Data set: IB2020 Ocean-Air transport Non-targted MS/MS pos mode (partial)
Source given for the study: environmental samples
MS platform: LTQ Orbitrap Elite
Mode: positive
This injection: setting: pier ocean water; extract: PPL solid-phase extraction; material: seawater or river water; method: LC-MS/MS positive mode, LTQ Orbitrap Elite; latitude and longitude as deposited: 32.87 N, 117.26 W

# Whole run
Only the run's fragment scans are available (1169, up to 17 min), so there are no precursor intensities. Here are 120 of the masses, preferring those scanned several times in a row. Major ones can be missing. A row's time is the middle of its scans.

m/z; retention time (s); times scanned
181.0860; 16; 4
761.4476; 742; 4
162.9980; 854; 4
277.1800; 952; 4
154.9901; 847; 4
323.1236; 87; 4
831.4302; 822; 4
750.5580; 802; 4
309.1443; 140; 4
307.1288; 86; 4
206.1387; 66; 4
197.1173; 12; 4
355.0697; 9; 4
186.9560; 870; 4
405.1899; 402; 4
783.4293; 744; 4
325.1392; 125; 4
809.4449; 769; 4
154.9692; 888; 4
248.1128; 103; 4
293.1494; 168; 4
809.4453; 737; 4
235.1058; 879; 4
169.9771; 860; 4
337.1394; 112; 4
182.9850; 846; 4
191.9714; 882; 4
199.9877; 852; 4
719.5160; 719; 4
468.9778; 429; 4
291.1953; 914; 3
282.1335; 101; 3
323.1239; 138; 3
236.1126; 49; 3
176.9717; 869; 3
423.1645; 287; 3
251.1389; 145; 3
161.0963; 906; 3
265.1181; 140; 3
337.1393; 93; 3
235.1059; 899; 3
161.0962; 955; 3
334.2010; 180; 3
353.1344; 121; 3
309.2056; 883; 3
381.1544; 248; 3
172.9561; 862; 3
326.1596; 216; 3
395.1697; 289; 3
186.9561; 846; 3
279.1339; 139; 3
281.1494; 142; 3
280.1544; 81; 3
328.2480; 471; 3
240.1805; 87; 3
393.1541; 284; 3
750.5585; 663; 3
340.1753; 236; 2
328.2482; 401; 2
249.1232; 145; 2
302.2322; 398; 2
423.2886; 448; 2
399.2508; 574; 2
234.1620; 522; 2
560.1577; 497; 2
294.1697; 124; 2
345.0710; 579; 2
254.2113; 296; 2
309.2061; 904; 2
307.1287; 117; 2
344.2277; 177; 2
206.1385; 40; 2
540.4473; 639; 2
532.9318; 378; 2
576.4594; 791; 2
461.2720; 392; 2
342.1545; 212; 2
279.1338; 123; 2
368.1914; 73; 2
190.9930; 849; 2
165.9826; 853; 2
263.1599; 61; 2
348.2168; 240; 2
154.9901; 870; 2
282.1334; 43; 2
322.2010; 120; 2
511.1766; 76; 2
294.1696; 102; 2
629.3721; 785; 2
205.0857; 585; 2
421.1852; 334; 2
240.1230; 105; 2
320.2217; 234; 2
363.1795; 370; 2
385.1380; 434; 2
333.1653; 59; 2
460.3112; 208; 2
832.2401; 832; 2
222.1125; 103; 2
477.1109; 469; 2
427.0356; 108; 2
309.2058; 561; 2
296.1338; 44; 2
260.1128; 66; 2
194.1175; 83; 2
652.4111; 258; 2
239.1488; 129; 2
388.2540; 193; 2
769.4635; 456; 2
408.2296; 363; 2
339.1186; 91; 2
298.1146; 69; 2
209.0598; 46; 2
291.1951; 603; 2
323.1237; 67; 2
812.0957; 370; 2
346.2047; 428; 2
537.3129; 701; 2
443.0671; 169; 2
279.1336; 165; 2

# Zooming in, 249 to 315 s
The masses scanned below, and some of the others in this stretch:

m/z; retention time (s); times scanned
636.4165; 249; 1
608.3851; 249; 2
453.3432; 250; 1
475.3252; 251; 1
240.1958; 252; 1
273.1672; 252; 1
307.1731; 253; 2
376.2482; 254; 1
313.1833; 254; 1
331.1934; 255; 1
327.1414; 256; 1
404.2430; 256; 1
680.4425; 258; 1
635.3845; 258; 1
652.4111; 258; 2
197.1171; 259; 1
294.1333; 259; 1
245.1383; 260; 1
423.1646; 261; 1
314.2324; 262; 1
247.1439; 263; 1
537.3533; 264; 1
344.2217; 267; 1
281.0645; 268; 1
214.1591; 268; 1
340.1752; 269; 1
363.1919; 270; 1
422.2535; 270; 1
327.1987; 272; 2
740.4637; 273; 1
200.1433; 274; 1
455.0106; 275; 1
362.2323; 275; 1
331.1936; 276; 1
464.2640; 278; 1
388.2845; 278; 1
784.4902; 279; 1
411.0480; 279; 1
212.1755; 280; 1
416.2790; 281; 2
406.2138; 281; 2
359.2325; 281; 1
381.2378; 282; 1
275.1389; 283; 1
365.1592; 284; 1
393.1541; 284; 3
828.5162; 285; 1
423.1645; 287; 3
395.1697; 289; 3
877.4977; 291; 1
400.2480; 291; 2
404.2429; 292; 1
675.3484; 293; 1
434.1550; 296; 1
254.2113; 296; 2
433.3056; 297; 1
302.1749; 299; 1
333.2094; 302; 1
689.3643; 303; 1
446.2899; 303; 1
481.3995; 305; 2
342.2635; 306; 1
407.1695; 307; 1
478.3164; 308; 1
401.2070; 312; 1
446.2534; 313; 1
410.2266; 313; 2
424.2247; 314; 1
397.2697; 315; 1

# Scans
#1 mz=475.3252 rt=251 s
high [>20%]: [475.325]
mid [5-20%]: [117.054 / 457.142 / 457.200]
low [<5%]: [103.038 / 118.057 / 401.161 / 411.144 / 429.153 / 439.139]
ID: Composition C24H44N4NaO4+; not identified further. This ion alone may not settle the call.

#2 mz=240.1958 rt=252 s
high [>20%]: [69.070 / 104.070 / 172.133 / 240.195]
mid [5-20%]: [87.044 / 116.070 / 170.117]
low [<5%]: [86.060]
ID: Likely formula C14H25NO2 ([M+H]+, ion C14H26NO2+). Confidence 0.85.
Structure candidates for C14H25NO2 [M+H]+, most likely first:
CC(C)=CCN(CC=C(C)C)CCCC(=O)O (in silico): 11%
something else: 89%
Fragment ions:
69.070 C5H9+ loss of C9H17NO2
86.060 C4H8NO+ loss of C10H18O
87.044 C4H7O2+ loss of C10H19N
104.070 C4H10NO2+ loss of C10H16
116.070 C5H10NO2+ loss of C9H16
170.117 C9H16NO2+ loss of C5H10
172.133 C9H18NO2+ loss of C5H8
240.195 C14H26NO2+ precursor

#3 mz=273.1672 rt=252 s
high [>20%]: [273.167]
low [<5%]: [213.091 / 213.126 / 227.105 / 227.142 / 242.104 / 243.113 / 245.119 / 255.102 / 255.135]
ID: Composition C12H26NaO5+; not identified further. This ion alone may not settle the call.

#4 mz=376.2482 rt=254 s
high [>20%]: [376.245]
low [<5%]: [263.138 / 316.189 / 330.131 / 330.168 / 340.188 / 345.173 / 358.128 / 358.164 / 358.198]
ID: Ion formula probably C22H34NO4+.

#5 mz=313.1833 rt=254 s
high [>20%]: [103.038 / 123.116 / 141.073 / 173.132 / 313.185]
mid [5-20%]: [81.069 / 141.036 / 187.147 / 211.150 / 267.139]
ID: Ranked ion formulas (unconfirmed): C17H29O3S+ 0.69. If C17H29O3S+: assigned product ions: 267.139 C15H23O2S+, 211.150 C13H23S+, 187.147 C14H19+, 173.132 C13H17+, 141.073 C8H13S+, 141.036 C7H9OS+, 123.116 C9H15+, 103.038 C4H7O3+, 81.069 C6H9+. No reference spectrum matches.

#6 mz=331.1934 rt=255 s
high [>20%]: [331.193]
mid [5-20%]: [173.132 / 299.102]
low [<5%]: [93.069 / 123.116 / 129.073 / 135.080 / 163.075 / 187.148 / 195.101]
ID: Fragments with one fitting formula: 173.132 C13H17+, 123.116 C9H15+, 93.069 C7H9+. Formula: undetermined. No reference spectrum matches.

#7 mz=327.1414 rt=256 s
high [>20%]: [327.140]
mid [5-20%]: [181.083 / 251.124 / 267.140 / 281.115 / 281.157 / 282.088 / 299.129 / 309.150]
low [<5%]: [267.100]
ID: Neutral losses: C6H10O4 to 181.083. Formula: undetermined. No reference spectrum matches.

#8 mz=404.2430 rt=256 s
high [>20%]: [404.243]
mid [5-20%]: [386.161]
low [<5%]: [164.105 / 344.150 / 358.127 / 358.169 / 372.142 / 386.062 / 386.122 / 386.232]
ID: Likely calcium adduct ion: CaC17H38N3O5+. Confidence 0.63.

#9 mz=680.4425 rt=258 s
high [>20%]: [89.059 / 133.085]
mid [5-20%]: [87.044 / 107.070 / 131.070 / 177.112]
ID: Likely formula C30H62O15 ([M+NH4]+, ion C30H66NO15+). Confidence 0.87. Likely class: Organooxygen compounds.
Structure candidates for C30H62O15 [M+NH4]+, most likely first:
CCOCCOCCOCCOCCOCCOCCOCCOCCOCCOCCOCCOCCOCCOCCO: 43%
OCCOCCOCCOCCOCCOCCOCCCCOCCOCCOCCOCCOCCOCCOCCO: 17%
something else: 40%
Fragment ions:
87.044 C4H7O2+
89.059 C4H9O2+
107.070 C4H11O3+
131.070 C6H11O3+
133.085 C6H13O3+
177.112 C8H17O4+

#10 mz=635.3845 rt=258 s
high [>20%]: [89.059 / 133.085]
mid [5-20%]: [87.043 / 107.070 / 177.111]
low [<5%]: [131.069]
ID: [M+H]+ of C28H58O15, probably HO-PEG14-OH, OCCOCCOCCOCCOCCOCCOCCOCCOCCOCCOCCOCCOCCOCCO. Confidence 0.83. Likely class: Organooxygen compounds.
Structure candidates for C28H58O15 [M+H]+, most likely first:
HO-PEG14-OH, OCCOCCOCCOCCOCCOCCOCCOCCOCCOCCOCCOCCOCCOCCO: 83%
something else: 17%
Fragment ions:
87.043 C4H7O2+
89.059 C4H9O2+ from *CCOCCO
107.070 C4H11O3+ from *OCCOCCO
131.069 C6H11O3+
133.085 C6H13O3+ from *CCOCCOCCO
177.111 C8H17O4+ from *CCOCCOCCOCCO

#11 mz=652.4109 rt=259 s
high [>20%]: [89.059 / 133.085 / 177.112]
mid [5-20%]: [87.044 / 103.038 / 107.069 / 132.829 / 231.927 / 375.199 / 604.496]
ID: Appears at about the same time as scan 10, and together they fit one molecule, C28H58O15, as [M+H]+ there and [M+NH4]+ here. [M+NH4]+ of C28H58O15, probably HO-PEG14-OH, OCCOCCOCCOCCOCCOCCOCCOCCOCCOCCOCCOCCOCCOCCO. Confidence 0.81.
Structure candidates for C28H58O15 [M+NH4]+, most likely first:
HO-PEG14-OH, OCCOCCOCCOCCOCCOCCOCCOCCOCCOCCOCCOCCOCCOCCO: 81%
something else: 19%
Fragment ions:
87.044 C4H7O2+
89.059 C4H9O2+ from *CCOCCO
103.038 C4H7O3+
107.069 C4H11O3+ from *OCCOCCO
133.085 C6H13O3+ from *CCOCCOCCO
177.112 C8H17O4+ from *CCOCCOCCOCCO

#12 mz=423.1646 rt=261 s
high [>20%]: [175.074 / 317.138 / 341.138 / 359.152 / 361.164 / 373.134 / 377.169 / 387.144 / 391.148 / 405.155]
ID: Formula: undetermined. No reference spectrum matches.

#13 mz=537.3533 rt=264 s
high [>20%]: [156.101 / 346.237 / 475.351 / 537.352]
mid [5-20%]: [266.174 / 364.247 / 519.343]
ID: Ion formula probably C29H49N2O7+. Confidence 0.85.
Fragment ions:
156.101 C8H14NO2+
266.174 C15H24NO3+
346.237 C21H32NO3+ loss of C8H17NO4
364.247 C21H34NO4+ loss of C8H15NO3
475.351 C28H47N2O4+ loss of CH2O3
537.352 C29H49N2O7+ precursor

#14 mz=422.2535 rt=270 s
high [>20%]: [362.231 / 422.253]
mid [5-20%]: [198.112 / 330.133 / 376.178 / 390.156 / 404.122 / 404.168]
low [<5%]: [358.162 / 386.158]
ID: Ion formula probably C23H36NO6+.

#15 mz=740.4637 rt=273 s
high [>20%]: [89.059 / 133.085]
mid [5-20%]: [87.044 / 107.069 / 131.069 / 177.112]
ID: [M+NH4]+ of C32H66O17, probably HO-PEG16-OH, OCCOCCOCCOCCOCCOCCOCCOCCOCCOCCOCCOCCOCCOCCOCCOCCO. Confidence 0.82. Likely class: Organooxygen compounds.
Structure candidates for C32H66O17 [M+NH4]+, most likely first:
HO-PEG16-OH, OCCOCCOCCOCCOCCOCCOCCOCCOCCOCCOCCOCCOCCOCCOCCOCCO: 82%
something else: 18%
Fragment ions:
87.044 C4H7O2+
89.059 C4H9O2+ from *CCOCCO
107.069 C4H11O3+ from *OCCOCCO
131.069 C6H11O3+
133.085 C6H13O3+ from *CCOCCOCCO
177.112 C8H17O4+ from *CCOCCOCCOCCO

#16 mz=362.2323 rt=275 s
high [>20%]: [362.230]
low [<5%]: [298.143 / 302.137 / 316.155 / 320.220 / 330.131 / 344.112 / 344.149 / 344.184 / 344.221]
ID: Ion formula probably C21H32NO4+.

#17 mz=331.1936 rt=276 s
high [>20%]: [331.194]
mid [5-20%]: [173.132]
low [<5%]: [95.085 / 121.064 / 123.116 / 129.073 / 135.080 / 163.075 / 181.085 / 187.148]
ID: Ranked ion formulas (unconfirmed): C17H31O4S+ 0.54. Top candidate: [M+H]+ of C17H30O4S. If C17H31O4S+: fragment formulas: 187.148 C14H19+, 181.085 C10H13O3+, 173.132 C13H17+, 163.075 C10H11O2+, 135.080 C9H11O+, 129.073 C7H13S+, 123.116 C9H15+, 121.064 C8H9O+, 95.085 C7H11+. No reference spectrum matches.

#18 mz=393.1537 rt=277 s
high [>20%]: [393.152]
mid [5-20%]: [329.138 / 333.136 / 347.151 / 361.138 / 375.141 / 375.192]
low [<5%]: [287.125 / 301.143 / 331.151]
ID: Composition C20H25O8+; not identified further. A better scan would help confirm this.

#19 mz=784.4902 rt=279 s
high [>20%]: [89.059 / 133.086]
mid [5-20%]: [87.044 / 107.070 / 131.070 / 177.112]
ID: [M+NH4]+ of C34H70O18, probably HO-PEG17-OH, OCCOCCOCCOCCOCCOCCOCCOCCOCCOCCOCCOCCOCCOCCOCCOCCOCCO. Confidence 0.87. Likely class: Organooxygen compounds.
Structure candidates for C34H70O18 [M+NH4]+, most likely first:
HO-PEG17-OH, OCCOCCOCCOCCOCCOCCOCCOCCOCCOCCOCCOCCOCCOCCOCCOCCOCCO: 87%
something else: 13%
Fragment ions:
87.044 C4H7O2+
89.059 C4H9O2+ from *CCOCCO
107.070 C4H11O3+ from *OCCOCCO
131.070 C6H11O3+
133.086 C6H13O3+ from *CCOCCOCCO
177.112 C8H17O4+ from *CCOCCOCCOCCO

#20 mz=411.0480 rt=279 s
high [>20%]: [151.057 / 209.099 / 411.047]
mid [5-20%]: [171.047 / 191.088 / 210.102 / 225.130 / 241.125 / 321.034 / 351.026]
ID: Neutral losses: C2H4O2 to 351.026. Ranked ion formulas (unconfirmed): C16H20BrN4O2S+ 0.67. Top candidate: [M+H]+ of C16H19BrN4O2S. If C16H20BrN4O2S+: fragments: 351.026 C14H16BrN4S+, 321.034 C13H14BrN4O+, 209.099 C12H17OS+, 191.088 C12H15S+, 171.047 C8H11O2S+, 151.057 C9H11S+. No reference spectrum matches.

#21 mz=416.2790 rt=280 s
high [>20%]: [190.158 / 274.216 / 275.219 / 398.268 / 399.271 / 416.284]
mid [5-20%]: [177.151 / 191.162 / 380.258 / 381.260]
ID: Neutral losses: H2O to 398.268. Formula: undetermined. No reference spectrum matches.

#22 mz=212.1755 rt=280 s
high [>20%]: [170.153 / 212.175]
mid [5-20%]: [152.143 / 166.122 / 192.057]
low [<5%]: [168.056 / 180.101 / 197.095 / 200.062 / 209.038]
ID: Ion formula probably C11H22N3O+. Confidence 0.63.
Fragment ions:
152.143 C10H18N+ loss of CH4N2O
166.122 C10H16NO+ loss of CH6N2
170.153 C10H20NO+ loss of CH2N2
212.175 C11H22N3O+ precursor

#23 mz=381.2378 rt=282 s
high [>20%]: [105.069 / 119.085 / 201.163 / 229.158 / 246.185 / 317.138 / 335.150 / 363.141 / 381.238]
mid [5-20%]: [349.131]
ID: Fragments with one fitting formula: 119.085 C9H11+, 105.069 C8H9+. Ranked ion formulas (unconfirmed): C20H33N2O5+ 0.19. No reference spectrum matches.

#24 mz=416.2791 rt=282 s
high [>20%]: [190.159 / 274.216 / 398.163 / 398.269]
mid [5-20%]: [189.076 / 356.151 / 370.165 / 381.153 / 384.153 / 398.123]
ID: Formula: undetermined. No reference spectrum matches.

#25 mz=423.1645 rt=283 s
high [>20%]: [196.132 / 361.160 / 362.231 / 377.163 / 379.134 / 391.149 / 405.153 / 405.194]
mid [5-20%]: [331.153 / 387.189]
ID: Neutral losses: H2O to 405.153. Formula: undetermined. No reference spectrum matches.

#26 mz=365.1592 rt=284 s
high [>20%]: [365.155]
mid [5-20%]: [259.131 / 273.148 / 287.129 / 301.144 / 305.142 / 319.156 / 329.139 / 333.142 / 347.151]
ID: Formula: undetermined. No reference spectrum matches.

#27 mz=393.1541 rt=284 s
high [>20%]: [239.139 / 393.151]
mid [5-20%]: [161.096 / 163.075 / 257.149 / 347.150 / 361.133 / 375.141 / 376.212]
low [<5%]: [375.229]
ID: Ion formula probably C20H25O8+.

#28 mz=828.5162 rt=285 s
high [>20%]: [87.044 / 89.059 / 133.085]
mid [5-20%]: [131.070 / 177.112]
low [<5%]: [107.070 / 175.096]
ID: [M+NH4]+ of C36H74O19, probably OCCOCCOCCOCCOCCOCCOCCOCCOCCOCCOCCOCCOCCOCCOCCOCCOCCOCCO. Confidence 0.70.
Structure candidates for C36H74O19 [M+NH4]+, most likely first:
OCCOCCOCCOCCOCCOCCOCCOCCOCCOCCOCCOCCOCCOCCOCCOCCOCCOCCO: 70%
something else: 30%
Fragment ions:
87.044 C4H7O2+
89.059 C4H9O2+ from *CCOCCO
107.070 C4H11O3+ from *OCCOCCO
131.070 C6H11O3+
133.085 C6H13O3+ from *CCOCCOCCO
175.096 C8H15O4+
177.112 C8H17O4+ from *CCOCCOCCOCCO

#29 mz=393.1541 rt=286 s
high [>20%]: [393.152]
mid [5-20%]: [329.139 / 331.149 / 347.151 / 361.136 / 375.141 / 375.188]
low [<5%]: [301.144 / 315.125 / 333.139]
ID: Ion formula probably C20H25O8+. A better scan would help confirm this.

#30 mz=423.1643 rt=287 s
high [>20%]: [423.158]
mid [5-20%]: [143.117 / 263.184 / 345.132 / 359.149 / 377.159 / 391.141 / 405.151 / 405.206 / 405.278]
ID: Neutral losses: H2O to 405.151. Fragments with one fitting formula: 143.117 C7H15N2O+. Formula: undetermined. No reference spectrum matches.

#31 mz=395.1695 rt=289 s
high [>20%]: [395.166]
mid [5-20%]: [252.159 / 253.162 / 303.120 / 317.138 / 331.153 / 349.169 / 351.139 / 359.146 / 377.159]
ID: Likely formula C20H26O8 ([M+H]+, ion C20H27O8+).

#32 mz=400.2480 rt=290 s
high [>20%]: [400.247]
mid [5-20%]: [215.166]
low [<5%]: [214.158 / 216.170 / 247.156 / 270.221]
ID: Ion formula probably C24H34NO4+. A better scan would help confirm this. Confidence 0.79.
Fragment ions:
214.158 C15H20N+ loss of C9H14O4
215.166 C15H21N+•
270.221 C19H28N+ loss of C5H6O4
400.247 C24H34NO4+ precursor

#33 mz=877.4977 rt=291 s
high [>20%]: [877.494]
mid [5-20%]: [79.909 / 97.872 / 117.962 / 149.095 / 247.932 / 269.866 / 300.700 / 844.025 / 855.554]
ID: Ion formula probably C38H78NaO20+. This ion alone may not settle the call.

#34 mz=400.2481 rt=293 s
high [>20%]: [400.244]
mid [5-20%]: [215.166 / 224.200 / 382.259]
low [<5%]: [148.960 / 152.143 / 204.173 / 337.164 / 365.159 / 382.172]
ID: Fragments with one fitting formula: 152.143 C10H18N+. Formula: undetermined. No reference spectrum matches.

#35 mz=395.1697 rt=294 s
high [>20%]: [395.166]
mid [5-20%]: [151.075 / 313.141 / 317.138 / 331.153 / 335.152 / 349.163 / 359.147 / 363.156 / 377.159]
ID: Neutral losses: 2 H2O to 359.147, CH2O2 to 349.163, CH2O2 + H2O to 331.153. Fragments with one fitting formula: 151.075 C9H11O2+. Formula: undetermined. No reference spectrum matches.

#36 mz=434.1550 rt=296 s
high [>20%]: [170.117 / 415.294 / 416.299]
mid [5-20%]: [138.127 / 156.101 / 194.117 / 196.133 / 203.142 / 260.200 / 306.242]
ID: Fragments with one fitting formula: 170.117 C9H16NO2+, 156.101 C8H14NO2+, 138.127 C9H16N+. Formula: undetermined. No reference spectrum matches.

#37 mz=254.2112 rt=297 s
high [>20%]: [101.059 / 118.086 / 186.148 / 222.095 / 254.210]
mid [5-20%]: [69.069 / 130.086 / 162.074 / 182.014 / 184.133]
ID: Ion formula probably C15H28NO2+. Confidence 0.83.
Fragment ions:
69.069 C5H9+ loss of C10H19NO2
101.059 C5H9O2+ loss of C10H19N
118.086 C5H12NO2+ loss of C10H16
130.086 C6H12NO2+ loss of C9H16
184.133 C10H18NO2+ loss of C5H10
186.148 C10H20NO2+ loss of C5H8
254.210 C15H28NO2+ precursor

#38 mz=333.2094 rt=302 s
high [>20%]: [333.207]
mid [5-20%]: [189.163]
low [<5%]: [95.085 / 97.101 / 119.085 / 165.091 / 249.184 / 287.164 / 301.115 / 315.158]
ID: Ranked ion formulas (unconfirmed): C17H33O4S+ 0.71. Top candidate: [M+H]+ of C17H32O4S. If C17H33O4S+: assigned product ions: 249.184 C16H25O2+, 189.163 C14H21+, 165.091 C10H13O2+, 119.085 C9H11+, 97.101 C7H13+, 95.085 C7H11+. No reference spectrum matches.

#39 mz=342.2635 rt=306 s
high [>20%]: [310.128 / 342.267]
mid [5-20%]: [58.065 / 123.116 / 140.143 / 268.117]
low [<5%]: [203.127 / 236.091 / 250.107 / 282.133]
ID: Fragments with one fitting formula: 140.143 C9H18N+, 123.116 C9H15+, 58.065 C3H8N+. Formula: undetermined. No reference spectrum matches.

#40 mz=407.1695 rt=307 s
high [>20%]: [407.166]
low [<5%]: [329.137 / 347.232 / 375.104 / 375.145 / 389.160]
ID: Ion formula probably C21H27O8+.

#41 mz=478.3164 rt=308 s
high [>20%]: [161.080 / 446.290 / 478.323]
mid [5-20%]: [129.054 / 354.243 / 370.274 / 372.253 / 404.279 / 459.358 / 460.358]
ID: Fragments with one fitting formula: 161.080 C7H13O4+, 129.054 C6H9O3+. Formula: undetermined. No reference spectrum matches.

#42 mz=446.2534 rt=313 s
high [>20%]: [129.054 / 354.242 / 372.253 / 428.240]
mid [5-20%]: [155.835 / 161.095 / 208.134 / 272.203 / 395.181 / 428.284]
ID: Ion formula probably C25H36NO6+. Confidence 0.73.
Fragment ions:
129.054 C6H9O3+
161.095 C11H13O+
354.242 C23H32NO2+ loss of C2H4O4
372.253 C23H34NO3+ loss of C2H2O3

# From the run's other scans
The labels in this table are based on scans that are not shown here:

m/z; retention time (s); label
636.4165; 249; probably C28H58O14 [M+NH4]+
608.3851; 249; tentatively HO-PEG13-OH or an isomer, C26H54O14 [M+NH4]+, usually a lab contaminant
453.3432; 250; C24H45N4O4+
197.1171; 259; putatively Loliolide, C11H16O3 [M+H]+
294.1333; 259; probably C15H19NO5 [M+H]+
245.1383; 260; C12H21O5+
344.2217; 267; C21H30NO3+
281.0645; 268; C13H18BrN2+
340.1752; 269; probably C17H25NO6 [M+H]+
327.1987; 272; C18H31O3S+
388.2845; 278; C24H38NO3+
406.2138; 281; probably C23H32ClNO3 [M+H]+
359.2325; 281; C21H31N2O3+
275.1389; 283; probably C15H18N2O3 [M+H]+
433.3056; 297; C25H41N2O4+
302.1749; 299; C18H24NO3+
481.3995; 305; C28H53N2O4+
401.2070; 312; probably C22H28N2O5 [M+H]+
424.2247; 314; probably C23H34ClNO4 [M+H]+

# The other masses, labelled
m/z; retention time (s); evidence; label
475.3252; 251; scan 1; probably C24H44N4NaO4+
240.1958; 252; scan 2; probably C14H25NO2 [M+H]+
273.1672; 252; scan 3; probably C12H26NaO5+
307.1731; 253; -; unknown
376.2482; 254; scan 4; tentatively C22H34NO4+
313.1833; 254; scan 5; unknown
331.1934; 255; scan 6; unknown
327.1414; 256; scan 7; unknown
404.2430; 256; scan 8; probably a calcium adduct ion
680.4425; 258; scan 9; probably C30H62O15 [M+NH4]+
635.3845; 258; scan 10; likely HO-PEG14-OH, C28H58O15 [M+H]+, usually a lab contaminant
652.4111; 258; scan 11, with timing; probably [M+NH4]+ of the molecule that gives 635.3845 (likely HO-PEG14-OH), usually a lab contaminant
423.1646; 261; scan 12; unknown
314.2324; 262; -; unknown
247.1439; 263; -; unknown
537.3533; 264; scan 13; tentatively C29H49N2O7+
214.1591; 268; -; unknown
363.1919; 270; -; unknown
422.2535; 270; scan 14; tentatively C23H36NO6+
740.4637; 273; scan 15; likely HO-PEG16-OH, C32H66O17 [M+NH4]+, usually a lab contaminant
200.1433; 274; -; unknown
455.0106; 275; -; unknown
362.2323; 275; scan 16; tentatively C21H32NO4+
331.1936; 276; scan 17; unknown
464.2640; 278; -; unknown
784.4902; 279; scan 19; likely HO-PEG17-OH, C34H70O18 [M+NH4]+, usually a lab contaminant
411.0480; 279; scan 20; unknown
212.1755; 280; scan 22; tentatively C11H22N3O+
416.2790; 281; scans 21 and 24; unknown
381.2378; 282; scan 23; unknown
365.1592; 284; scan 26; unknown
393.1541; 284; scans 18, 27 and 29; probably C20H25O8+
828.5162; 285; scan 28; likely OCCOCCOCCOCCOCCOCCOCCOCCOCCOCCOCCOCCOCCOCCOCCOCCOCCOCCO, C36H74O19 [M+NH4]+, usually a lab contaminant
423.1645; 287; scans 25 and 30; unknown
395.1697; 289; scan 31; probably C20H26O8 [M+H]+
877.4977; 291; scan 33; tentatively C38H78NaO20+
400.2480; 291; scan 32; tentatively C24H34NO4+
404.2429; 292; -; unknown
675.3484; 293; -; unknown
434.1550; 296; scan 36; unknown
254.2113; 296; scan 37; tentatively C15H28NO2+
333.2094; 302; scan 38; unknown
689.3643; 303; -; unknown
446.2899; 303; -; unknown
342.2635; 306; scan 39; unknown
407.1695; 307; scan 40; tentatively C21H27O8+
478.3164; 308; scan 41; unknown
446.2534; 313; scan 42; tentatively C25H36NO6+
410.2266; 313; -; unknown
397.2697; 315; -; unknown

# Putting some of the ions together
- At 258 s, 2 masses probably come from one molecule, likely HO-PEG14-OH (C28H58O15), usually a lab contaminant: 635.3845 [M+H]+ and 652.4111 [M+NH4]+.